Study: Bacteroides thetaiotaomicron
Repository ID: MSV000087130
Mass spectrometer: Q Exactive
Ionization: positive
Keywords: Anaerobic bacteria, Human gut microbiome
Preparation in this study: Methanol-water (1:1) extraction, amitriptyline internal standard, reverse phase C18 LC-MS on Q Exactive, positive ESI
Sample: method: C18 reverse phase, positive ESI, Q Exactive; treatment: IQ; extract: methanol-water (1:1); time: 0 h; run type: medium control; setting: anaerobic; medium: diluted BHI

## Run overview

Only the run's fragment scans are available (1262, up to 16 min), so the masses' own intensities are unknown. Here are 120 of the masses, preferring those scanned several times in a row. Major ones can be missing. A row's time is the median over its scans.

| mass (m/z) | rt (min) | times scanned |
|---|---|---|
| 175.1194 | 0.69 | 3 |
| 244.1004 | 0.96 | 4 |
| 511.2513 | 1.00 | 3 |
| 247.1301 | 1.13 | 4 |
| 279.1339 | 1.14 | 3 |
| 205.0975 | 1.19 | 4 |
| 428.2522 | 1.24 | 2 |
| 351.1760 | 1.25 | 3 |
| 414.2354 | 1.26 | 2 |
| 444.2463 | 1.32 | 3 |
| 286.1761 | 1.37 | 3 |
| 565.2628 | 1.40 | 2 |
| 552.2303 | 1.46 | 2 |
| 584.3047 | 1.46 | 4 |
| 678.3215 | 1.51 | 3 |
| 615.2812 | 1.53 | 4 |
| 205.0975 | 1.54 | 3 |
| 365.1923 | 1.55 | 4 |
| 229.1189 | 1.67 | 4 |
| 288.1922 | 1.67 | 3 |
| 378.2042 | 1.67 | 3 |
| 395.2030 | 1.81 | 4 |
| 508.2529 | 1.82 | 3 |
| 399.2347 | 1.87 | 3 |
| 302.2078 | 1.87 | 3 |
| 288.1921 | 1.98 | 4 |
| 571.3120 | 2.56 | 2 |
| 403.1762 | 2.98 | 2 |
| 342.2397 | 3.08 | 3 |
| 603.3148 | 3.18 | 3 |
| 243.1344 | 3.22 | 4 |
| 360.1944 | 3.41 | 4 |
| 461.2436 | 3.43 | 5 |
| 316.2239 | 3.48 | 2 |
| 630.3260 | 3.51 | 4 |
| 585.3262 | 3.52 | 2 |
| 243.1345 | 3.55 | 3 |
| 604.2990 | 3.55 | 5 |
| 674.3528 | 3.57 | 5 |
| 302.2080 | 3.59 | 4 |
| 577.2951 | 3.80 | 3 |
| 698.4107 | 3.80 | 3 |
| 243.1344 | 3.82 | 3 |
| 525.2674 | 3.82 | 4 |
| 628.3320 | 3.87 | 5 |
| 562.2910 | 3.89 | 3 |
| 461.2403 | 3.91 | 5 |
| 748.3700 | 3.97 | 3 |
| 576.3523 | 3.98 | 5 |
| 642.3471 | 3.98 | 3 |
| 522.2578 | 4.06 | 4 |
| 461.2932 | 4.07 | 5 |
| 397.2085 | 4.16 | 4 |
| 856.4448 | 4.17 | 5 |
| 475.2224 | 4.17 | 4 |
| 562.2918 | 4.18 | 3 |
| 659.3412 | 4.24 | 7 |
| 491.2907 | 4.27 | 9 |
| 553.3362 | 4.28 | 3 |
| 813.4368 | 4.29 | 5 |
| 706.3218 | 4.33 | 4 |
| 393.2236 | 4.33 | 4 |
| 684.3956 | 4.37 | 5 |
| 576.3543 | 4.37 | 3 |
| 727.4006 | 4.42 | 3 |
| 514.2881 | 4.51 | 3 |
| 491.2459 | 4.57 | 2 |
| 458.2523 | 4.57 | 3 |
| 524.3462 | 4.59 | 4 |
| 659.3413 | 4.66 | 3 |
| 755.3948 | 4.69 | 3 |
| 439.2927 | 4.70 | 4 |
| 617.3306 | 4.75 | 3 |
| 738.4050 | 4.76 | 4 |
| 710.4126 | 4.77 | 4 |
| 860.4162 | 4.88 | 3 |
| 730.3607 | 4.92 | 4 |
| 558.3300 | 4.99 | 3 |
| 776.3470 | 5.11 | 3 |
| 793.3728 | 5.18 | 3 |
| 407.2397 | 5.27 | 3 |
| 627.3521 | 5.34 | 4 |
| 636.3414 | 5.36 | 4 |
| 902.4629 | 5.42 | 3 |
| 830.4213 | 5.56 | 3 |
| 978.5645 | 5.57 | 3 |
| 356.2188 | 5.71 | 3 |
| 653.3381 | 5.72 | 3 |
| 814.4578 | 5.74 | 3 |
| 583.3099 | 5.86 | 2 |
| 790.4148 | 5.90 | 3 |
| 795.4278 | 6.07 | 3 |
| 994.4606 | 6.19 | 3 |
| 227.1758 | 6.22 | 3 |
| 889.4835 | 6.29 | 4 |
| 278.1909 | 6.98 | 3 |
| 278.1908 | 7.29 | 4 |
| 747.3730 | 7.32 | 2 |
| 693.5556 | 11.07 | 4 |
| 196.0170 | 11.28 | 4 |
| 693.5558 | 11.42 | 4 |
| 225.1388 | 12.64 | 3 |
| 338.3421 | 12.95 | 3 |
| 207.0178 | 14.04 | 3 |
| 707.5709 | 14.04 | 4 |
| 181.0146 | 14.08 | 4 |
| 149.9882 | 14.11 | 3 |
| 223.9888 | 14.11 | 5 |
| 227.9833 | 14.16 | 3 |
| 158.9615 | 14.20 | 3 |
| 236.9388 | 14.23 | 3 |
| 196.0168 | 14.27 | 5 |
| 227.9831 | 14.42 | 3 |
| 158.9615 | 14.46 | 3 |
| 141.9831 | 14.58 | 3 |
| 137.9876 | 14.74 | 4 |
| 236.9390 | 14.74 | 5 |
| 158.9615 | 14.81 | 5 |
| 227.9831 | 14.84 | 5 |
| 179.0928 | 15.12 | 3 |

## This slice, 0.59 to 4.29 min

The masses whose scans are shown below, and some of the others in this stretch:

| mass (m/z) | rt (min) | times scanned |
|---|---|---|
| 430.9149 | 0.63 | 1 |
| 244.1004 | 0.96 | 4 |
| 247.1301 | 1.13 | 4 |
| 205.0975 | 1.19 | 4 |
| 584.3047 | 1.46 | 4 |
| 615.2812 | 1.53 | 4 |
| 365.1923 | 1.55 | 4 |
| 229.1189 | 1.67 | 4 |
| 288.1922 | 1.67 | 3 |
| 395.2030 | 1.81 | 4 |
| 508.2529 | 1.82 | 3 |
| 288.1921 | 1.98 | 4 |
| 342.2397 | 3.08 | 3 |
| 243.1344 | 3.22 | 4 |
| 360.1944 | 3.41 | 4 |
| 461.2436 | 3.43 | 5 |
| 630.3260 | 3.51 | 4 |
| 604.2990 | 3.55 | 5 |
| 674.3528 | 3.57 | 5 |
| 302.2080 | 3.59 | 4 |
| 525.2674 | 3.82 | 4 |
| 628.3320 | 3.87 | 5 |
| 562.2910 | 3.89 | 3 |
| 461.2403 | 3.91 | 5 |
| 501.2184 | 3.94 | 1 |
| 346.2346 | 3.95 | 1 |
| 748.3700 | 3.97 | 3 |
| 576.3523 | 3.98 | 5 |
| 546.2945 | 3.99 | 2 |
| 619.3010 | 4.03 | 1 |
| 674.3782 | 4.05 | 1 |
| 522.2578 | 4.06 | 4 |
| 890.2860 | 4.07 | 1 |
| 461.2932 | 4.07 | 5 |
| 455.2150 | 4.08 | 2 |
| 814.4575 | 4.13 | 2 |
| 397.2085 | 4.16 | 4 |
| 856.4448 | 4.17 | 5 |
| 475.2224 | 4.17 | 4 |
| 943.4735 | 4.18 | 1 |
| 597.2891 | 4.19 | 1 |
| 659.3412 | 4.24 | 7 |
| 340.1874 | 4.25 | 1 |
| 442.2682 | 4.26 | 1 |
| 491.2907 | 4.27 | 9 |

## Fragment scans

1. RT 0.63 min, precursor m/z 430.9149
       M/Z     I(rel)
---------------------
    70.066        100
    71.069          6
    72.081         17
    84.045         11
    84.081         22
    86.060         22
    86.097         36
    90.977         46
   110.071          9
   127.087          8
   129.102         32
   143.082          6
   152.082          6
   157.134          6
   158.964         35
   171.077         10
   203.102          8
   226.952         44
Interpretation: Likely salt cluster ion. A better scan would help confirm this. (p = 0.83)

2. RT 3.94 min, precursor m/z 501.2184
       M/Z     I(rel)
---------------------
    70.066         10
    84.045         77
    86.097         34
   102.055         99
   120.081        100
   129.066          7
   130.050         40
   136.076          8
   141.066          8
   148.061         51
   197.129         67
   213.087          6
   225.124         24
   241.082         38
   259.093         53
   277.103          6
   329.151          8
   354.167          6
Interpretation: Ion C21H33N4O10+, likely [M+H]+ of C21H32N4O10; structure open. (p = 0.88).
Fragment ions:
  m/z 354.167 C16H24N3O6+ (loss of C5H9NO4)
  m/z 329.151 C18H21N2O4+
  m/z 277.103 C10H17N2O7+
  m/z 259.093 C10H15N2O6+
  m/z 241.082 C10H13N2O5+
  m/z 225.124 C11H17N2O3+
  m/z 213.087 C9H13N2O4+
  m/z 197.129 C10H17N2O2+
  m/z 148.061 C5H10NO4+
  m/z 141.066 C6H9N2O2+
  m/z 136.076 C8H10NO+
  m/z 130.050 C5H8NO3+
  m/z 129.066 C5H9N2O2+
  m/z 120.081 C8H10N+
  m/z 102.055 C4H8NO2+
  m/z 86.097 C5H12N+
  m/z 84.045 C4H6NO+
  m/z 70.066 C4H8N+
Candidates for C21H32N4O10 [M+H]+, with the chance of each:
  CC(C)CC(NC(=O)C1CCC(=O)N1)C(=O)NC(CCC(=O)O)C(=O)NC(CCC(=O)O)C(=O)O (in silico) (13%)
  CCC(C)C(NC(=O)C1CCC(=O)N1)C(=O)NC(CCC(=O)O)C(=O)NC(CCC(=O)O)C(=O)O (in silico) (5%)
  other (82%)

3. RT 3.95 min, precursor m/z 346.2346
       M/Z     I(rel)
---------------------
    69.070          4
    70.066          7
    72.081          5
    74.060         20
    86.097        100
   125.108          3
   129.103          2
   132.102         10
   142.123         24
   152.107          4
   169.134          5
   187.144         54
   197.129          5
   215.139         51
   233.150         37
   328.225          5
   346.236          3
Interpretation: Ion C16H32N3O5+, likely [M+H]+ of C16H31N3O5; structure open. (p = 0.98). Class: Polypeptides.
Fragment ions:
  m/z 346.236 C16H32N3O5+ (precursor)
  m/z 328.225 C16H30N3O4+ (loss of H2O)
  m/z 233.150 C10H21N2O4+ (loss of C6H11NO)
  m/z 215.139 C10H19N2O3+ (loss of C6H13NO2)
  m/z 197.129 C10H17N2O2+ (loss of C6H15NO3)
  m/z 187.144 C9H19N2O2+ (loss of C7H13NO3)
  m/z 169.134 C9H17N2O+ (loss of C7H15NO4)
  m/z 142.123 C8H16NO+
  m/z 132.102 C6H14NO2+
  m/z 86.097 C5H12N+
  m/z 74.060 C3H8NO+
  m/z 72.081 C4H10N+
  m/z 70.066 C4H8N+
Candidates for C16H31N3O5 [M+H]+, with the chance of each:
  Thr-Ile-Ile, CCC(C)C(NC(=O)C(NC(=O)C(N)C(C)O)C(C)CC)C(=O)O (13%)
  Thr-Ile-Leu, CCC(C)C(NC(=O)C(N)C(C)O)C(=O)NC(CC(C)C)C(=O)O (7%)
  Thr-Leu-Ile, CCC(C)C(NC(=O)C(CC(C)C)NC(=O)C(N)C(C)O)C(=O)O (5%)
  other (75%)

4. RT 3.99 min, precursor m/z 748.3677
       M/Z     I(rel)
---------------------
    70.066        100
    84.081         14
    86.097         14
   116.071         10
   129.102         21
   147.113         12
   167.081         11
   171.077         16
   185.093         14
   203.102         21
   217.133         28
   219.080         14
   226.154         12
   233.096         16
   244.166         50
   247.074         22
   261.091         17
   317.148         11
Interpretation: Likely CSCCC(NC(=O)C(N)CCC(=O)O)C(=O)N1CCCC1C(=O)NC(Cc1ccccc1)C(=O)N1CCCC1C(=O)NC(CCCCN)C(=O)O or a close isomer (C35H53N7O9S, [M+H]+). (p = 0.74).
Fragment ions:
  m/z 244.166 C11H22N3O3+
  m/z 226.154 C9H18N6O+•
  m/z 217.133 C13H17N2O+
  m/z 185.093 C8H13N2O3+
  m/z 171.077 C7H11N2O3+
  m/z 167.081 C8H11N2O2+
  m/z 147.113 C6H15N2O2+
  m/z 129.102 C6H13N2O+
  m/z 116.071 C5H10NO2+
  m/z 86.097 C5H12N+
  m/z 84.081 C5H10N+
  m/z 70.066 C4H8N+

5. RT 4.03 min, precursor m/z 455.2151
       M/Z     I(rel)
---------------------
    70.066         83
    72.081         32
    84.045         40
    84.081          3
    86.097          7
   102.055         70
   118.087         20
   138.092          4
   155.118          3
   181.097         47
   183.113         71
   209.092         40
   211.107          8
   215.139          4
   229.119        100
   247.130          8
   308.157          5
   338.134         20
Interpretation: Ion C20H31N4O8+, likely [M+H]+ of C20H30N4O8; structure open. (p = 0.87).
Fragment ions:
  m/z 338.134 C15H20N3O6+ (loss of C5H11NO2)
  m/z 247.130 C10H19N2O5+
  m/z 229.119 C10H17N2O4+
  m/z 211.107 C10H15N2O3+
  m/z 209.092 C10H13N2O3+
  m/z 183.113 C9H15N2O2+
  m/z 181.097 C9H13N2O2+
  m/z 118.087 C5H12NO2+
  m/z 102.055 C4H8NO2+
  m/z 86.097 C5H12N+
  m/z 84.045 C4H6NO+
  m/z 72.081 C4H10N+
  m/z 70.066 C4H8N+
Candidates for C20H32N4O9 [M+H-H2O]+, with the chance of each:
  CC(C)C(NC(=O)C(CCC(=O)O)NC(=O)C1CCCN1C(=O)C(N)CCC(=O)O)C(=O)O (in silico) (10%)
  other (90%)

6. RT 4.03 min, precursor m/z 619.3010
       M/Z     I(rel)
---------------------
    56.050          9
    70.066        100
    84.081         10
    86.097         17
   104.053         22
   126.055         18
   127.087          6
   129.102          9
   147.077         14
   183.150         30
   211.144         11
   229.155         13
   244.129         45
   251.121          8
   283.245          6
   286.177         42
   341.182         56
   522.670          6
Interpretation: By mass alone: 147.077 C5H11N2O3+, 129.102 C6H13N2O+, 127.087 C6H11N2O+, 126.055 C6H8NO2+, 86.097 C5H12N+, 84.081 C5H10N+, 70.066 C4H8N+, 56.050 C3H6N+.

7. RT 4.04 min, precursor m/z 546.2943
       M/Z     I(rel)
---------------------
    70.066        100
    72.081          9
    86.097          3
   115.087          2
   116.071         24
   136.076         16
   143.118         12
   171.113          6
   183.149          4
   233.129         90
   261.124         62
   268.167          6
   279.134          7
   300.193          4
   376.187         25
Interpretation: Tentatively CC(N)C(=O)NC(C(=O)N1CCCC1C(=O)NC(Cc1ccc(O)cc1)C(=O)N1CCCC1C(=O)O)C(C)C or a related isomer (C27H39N5O7, [M+H]+). (p = 0.58).
Fragment ions:
  m/z 376.187 C19H26N3O5+ (loss of C8H14N2O2)
  m/z 279.134 C14H19N2O4+
  m/z 268.167 C13H22N3O3+
  m/z 261.124 C14H17N2O3+
  m/z 233.129 C13H17N2O2+
  m/z 171.113 C8H15N2O2+
  m/z 143.118 C7H15N2O+
  m/z 136.076 C8H10NO+
  m/z 116.071 C5H10NO2+
  m/z 72.081 C4H10N+
  m/z 70.066 C4H8N+

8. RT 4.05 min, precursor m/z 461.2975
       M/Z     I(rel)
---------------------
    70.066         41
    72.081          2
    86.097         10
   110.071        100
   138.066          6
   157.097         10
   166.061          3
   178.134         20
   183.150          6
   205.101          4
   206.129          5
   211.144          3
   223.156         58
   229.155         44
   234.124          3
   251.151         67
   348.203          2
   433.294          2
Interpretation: Tentative formulas, best first: C21H41N4O7+ 0.29. By mass alone: 157.097 C7H13N2O2+, 138.066 C6H8N3O+, 110.071 C5H8N3+, 86.097 C5H12N+, 70.066 C4H8N+.

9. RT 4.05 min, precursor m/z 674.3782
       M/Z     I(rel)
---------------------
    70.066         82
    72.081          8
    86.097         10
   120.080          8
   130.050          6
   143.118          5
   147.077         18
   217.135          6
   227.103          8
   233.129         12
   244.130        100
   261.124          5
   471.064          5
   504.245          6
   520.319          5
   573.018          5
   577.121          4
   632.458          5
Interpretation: By mass alone: 147.077 C5H11N2O3+, 143.118 C7H15N2O+, 130.050 C5H8NO3+, 120.080 C8H10N+, 86.097 C5H12N+, 72.081 C4H10N+, 70.066 C4H8N+.

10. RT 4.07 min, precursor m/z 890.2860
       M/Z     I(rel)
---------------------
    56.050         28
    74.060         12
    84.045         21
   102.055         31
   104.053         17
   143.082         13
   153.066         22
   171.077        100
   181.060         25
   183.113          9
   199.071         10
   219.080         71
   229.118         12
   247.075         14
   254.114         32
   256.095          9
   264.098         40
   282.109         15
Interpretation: By mass alone: 171.077 C7H11N2O3+, 153.066 C7H9N2O2+, 143.082 C6H11N2O2+, 102.055 C4H8NO2+, 84.045 C4H6NO+, 74.060 C3H8NO+, 56.050 C3H6N+.

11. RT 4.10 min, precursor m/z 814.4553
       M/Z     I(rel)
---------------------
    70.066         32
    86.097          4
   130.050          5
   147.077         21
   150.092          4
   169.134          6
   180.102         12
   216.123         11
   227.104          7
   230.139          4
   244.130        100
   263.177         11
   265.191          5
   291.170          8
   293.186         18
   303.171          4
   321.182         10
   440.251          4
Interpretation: By mass alone: 169.134 C9H17N2O+, 147.077 C5H11N2O3+, 70.066 C4H8N+.

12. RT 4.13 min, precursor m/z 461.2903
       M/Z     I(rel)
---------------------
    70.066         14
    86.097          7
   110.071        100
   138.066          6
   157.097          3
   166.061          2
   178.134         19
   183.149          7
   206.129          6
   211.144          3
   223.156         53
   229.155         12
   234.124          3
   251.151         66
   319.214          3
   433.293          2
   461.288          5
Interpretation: By mass alone: 138.066 C6H8N3O+, 110.071 C5H8N3+, 86.097 C5H12N+, 70.066 C4H8N+.

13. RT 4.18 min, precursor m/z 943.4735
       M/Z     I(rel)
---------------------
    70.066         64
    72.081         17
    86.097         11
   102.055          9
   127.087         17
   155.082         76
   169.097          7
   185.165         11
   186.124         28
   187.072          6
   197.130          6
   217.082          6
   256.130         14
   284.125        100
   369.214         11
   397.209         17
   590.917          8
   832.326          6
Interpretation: Ion C40H67N10O16+, likely [M+H]+ of C40H66N10O16; structure open. (p = 0.73).
Fragment ions:
  m/z 284.125 C12H18N3O5+
  m/z 256.130 C11H18N3O4+
  m/z 217.082 C8H13N2O5+
  m/z 197.130 C10H17N2O2+
  m/z 186.124 C8H16N3O2+
  m/z 185.165 C10H21N2O+
  m/z 169.097 C8H13N2O2+
  m/z 155.082 C7H11N2O2+
  m/z 127.087 C6H11N2O+
  m/z 102.055 C4H8NO2+
  m/z 86.097 C5H12N+
  m/z 72.081 C4H10N+
  m/z 70.066 C4H8N+

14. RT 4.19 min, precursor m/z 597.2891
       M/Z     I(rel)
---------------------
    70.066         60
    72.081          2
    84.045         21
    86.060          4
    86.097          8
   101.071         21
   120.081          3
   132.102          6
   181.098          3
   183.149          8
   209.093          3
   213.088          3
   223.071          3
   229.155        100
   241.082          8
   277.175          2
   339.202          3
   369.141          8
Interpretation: Ion C26H41N6O10+, likely [M+H]+ of C26H40N6O10; structure open. (p = 0.82).
Fragment ions:
  m/z 369.141 C15H21N4O7+
  m/z 241.082 C10H13N2O5+
  m/z 229.155 C11H21N2O3+
  m/z 183.149 C10H19N2O+
  m/z 132.102 C6H14NO2+
  m/z 101.071 C4H9N2O+
  m/z 86.097 C5H12N+
  m/z 86.060 C4H8NO+
  m/z 84.045 C4H6NO+
  m/z 70.066 C4H8N+

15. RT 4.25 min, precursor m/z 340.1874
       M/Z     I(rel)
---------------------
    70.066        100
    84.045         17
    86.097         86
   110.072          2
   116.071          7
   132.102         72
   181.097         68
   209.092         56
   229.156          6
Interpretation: Tentatively CCC(C)C(NC(=O)C1CCC(=O)N1)C(=O)N1CCCC1C(=O)O or a related isomer (C16H25N3O5, [M+H]+). (p = 0.51).
Fragment ions:
  m/z 209.092 C10H13N2O3+ (loss of C6H13NO2)
  m/z 181.097 C9H13N2O2+ (loss of C7H13NO3)
  m/z 132.102 C6H14NO2+
  m/z 116.071 C5H10NO2+
  m/z 86.097 C5H12N+
  m/z 84.045 C4H6NO+
  m/z 70.066 C4H8N+
Candidates for C16H25N3O5 [M+H]+, with the chance of each:
  CCC(C)C(NC(=O)C1CCC(=O)N1)C(=O)N1CCCC1C(=O)O (6%)
  CC(C)CC(NC(=O)C1CCCN1C(=O)C1CCC(=O)N1)C(=O)O (in silico) (3%)
  CCC(C)C(NC(=O)C1CCCN1C(=O)C1CCC(=O)N1)C(=O)O (in silico) (3%)
  other (88%)

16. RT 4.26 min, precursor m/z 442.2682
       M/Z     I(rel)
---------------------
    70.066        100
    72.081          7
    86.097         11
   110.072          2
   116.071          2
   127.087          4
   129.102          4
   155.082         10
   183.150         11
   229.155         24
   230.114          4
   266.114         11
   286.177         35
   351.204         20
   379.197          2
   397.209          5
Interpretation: Ion C20H36N5O6+, likely [M+H]+ of C20H35N5O6; structure open. A better scan would help confirm this. (p = 0.80).
Fragment ions:
  m/z 397.209 C18H29N4O6+ (loss of C2H7N)
  m/z 351.204 C17H27N4O4+ (loss of C3H9NO2)
  m/z 286.177 C13H24N3O4+ (loss of C7H12N2O2)
  m/z 266.114 C12H16N3O4+ (loss of C8H20N2O2)
  m/z 229.155 C11H21N2O3+
  m/z 183.150 C10H19N2O+
  m/z 155.082 C7H11N2O2+
  m/z 86.097 C5H12N+
  m/z 72.081 C4H10N+
  m/z 70.066 C4H8N+

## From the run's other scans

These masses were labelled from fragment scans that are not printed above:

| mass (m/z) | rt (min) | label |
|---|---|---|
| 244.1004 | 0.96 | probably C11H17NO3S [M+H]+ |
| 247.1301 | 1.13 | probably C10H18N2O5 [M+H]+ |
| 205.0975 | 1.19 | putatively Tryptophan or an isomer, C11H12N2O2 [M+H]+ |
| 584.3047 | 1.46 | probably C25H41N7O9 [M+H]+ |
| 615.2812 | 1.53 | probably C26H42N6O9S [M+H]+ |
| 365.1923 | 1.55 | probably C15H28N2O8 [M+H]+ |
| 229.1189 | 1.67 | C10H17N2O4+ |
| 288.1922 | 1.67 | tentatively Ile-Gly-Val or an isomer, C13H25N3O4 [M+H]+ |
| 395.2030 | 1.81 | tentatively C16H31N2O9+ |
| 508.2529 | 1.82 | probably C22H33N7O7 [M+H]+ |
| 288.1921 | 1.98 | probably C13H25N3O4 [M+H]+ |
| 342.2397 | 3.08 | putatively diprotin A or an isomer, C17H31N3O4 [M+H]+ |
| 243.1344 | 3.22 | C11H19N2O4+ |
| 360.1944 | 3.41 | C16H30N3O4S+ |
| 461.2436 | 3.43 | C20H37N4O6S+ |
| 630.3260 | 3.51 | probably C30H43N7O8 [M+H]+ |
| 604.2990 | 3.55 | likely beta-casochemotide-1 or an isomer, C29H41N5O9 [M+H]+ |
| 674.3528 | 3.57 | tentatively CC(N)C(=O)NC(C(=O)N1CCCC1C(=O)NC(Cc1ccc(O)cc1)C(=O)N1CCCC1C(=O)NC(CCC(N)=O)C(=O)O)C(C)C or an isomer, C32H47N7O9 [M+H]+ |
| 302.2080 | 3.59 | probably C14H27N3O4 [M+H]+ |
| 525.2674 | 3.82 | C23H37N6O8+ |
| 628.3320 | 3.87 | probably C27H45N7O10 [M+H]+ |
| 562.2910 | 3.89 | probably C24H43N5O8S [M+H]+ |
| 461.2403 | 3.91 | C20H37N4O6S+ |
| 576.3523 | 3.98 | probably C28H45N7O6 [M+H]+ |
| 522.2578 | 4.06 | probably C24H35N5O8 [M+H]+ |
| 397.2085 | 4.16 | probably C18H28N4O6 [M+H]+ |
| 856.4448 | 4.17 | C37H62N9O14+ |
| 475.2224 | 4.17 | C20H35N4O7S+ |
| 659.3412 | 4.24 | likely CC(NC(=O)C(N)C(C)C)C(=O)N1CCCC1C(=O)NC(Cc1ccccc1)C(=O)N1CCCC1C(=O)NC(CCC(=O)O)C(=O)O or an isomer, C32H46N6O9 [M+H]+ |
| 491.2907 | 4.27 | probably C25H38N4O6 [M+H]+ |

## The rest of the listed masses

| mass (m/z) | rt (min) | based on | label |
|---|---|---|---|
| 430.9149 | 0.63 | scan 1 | probably a salt cluster ion |
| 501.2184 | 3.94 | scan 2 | probably C21H32N4O10 [M+H]+ |
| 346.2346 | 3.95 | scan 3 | probably C16H31N3O5 [M+H]+ |
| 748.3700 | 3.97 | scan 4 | likely CSCCC(NC(=O)C(N)CCC(=O)O)C(=O)N1CCCC1C(=O)NC(Cc1ccccc1)C(=O)N1CCCC1C(=O)NC(CCCCN)C(=O)O or an isomer, C35H53N7O9S [M+H]+ |
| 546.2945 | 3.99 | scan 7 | tentatively CC(N)C(=O)NC(C(=O)N1CCCC1C(=O)NC(Cc1ccc(O)cc1)C(=O)N1CCCC1C(=O)O)C(C)C or an isomer, C27H39N5O7 [M+H]+ |
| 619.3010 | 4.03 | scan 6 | no label |
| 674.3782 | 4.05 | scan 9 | no label |
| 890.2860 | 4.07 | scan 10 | no label |
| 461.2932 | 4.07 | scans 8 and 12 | no label |
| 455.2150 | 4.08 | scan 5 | probably C20H30N4O8 [M+H]+ |
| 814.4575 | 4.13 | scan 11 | no label |
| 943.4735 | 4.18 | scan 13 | probably C40H66N10O16 [M+H]+ |
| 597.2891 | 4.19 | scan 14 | probably C26H40N6O10 [M+H]+ |
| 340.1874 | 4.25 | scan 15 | tentatively CCC(C)C(NC(=O)C1CCC(=O)N1)C(=O)N1CCCC1C(=O)O or an isomer, C16H25N3O5 [M+H]+ |
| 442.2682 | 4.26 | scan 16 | probably C20H35N5O6 [M+H]+ |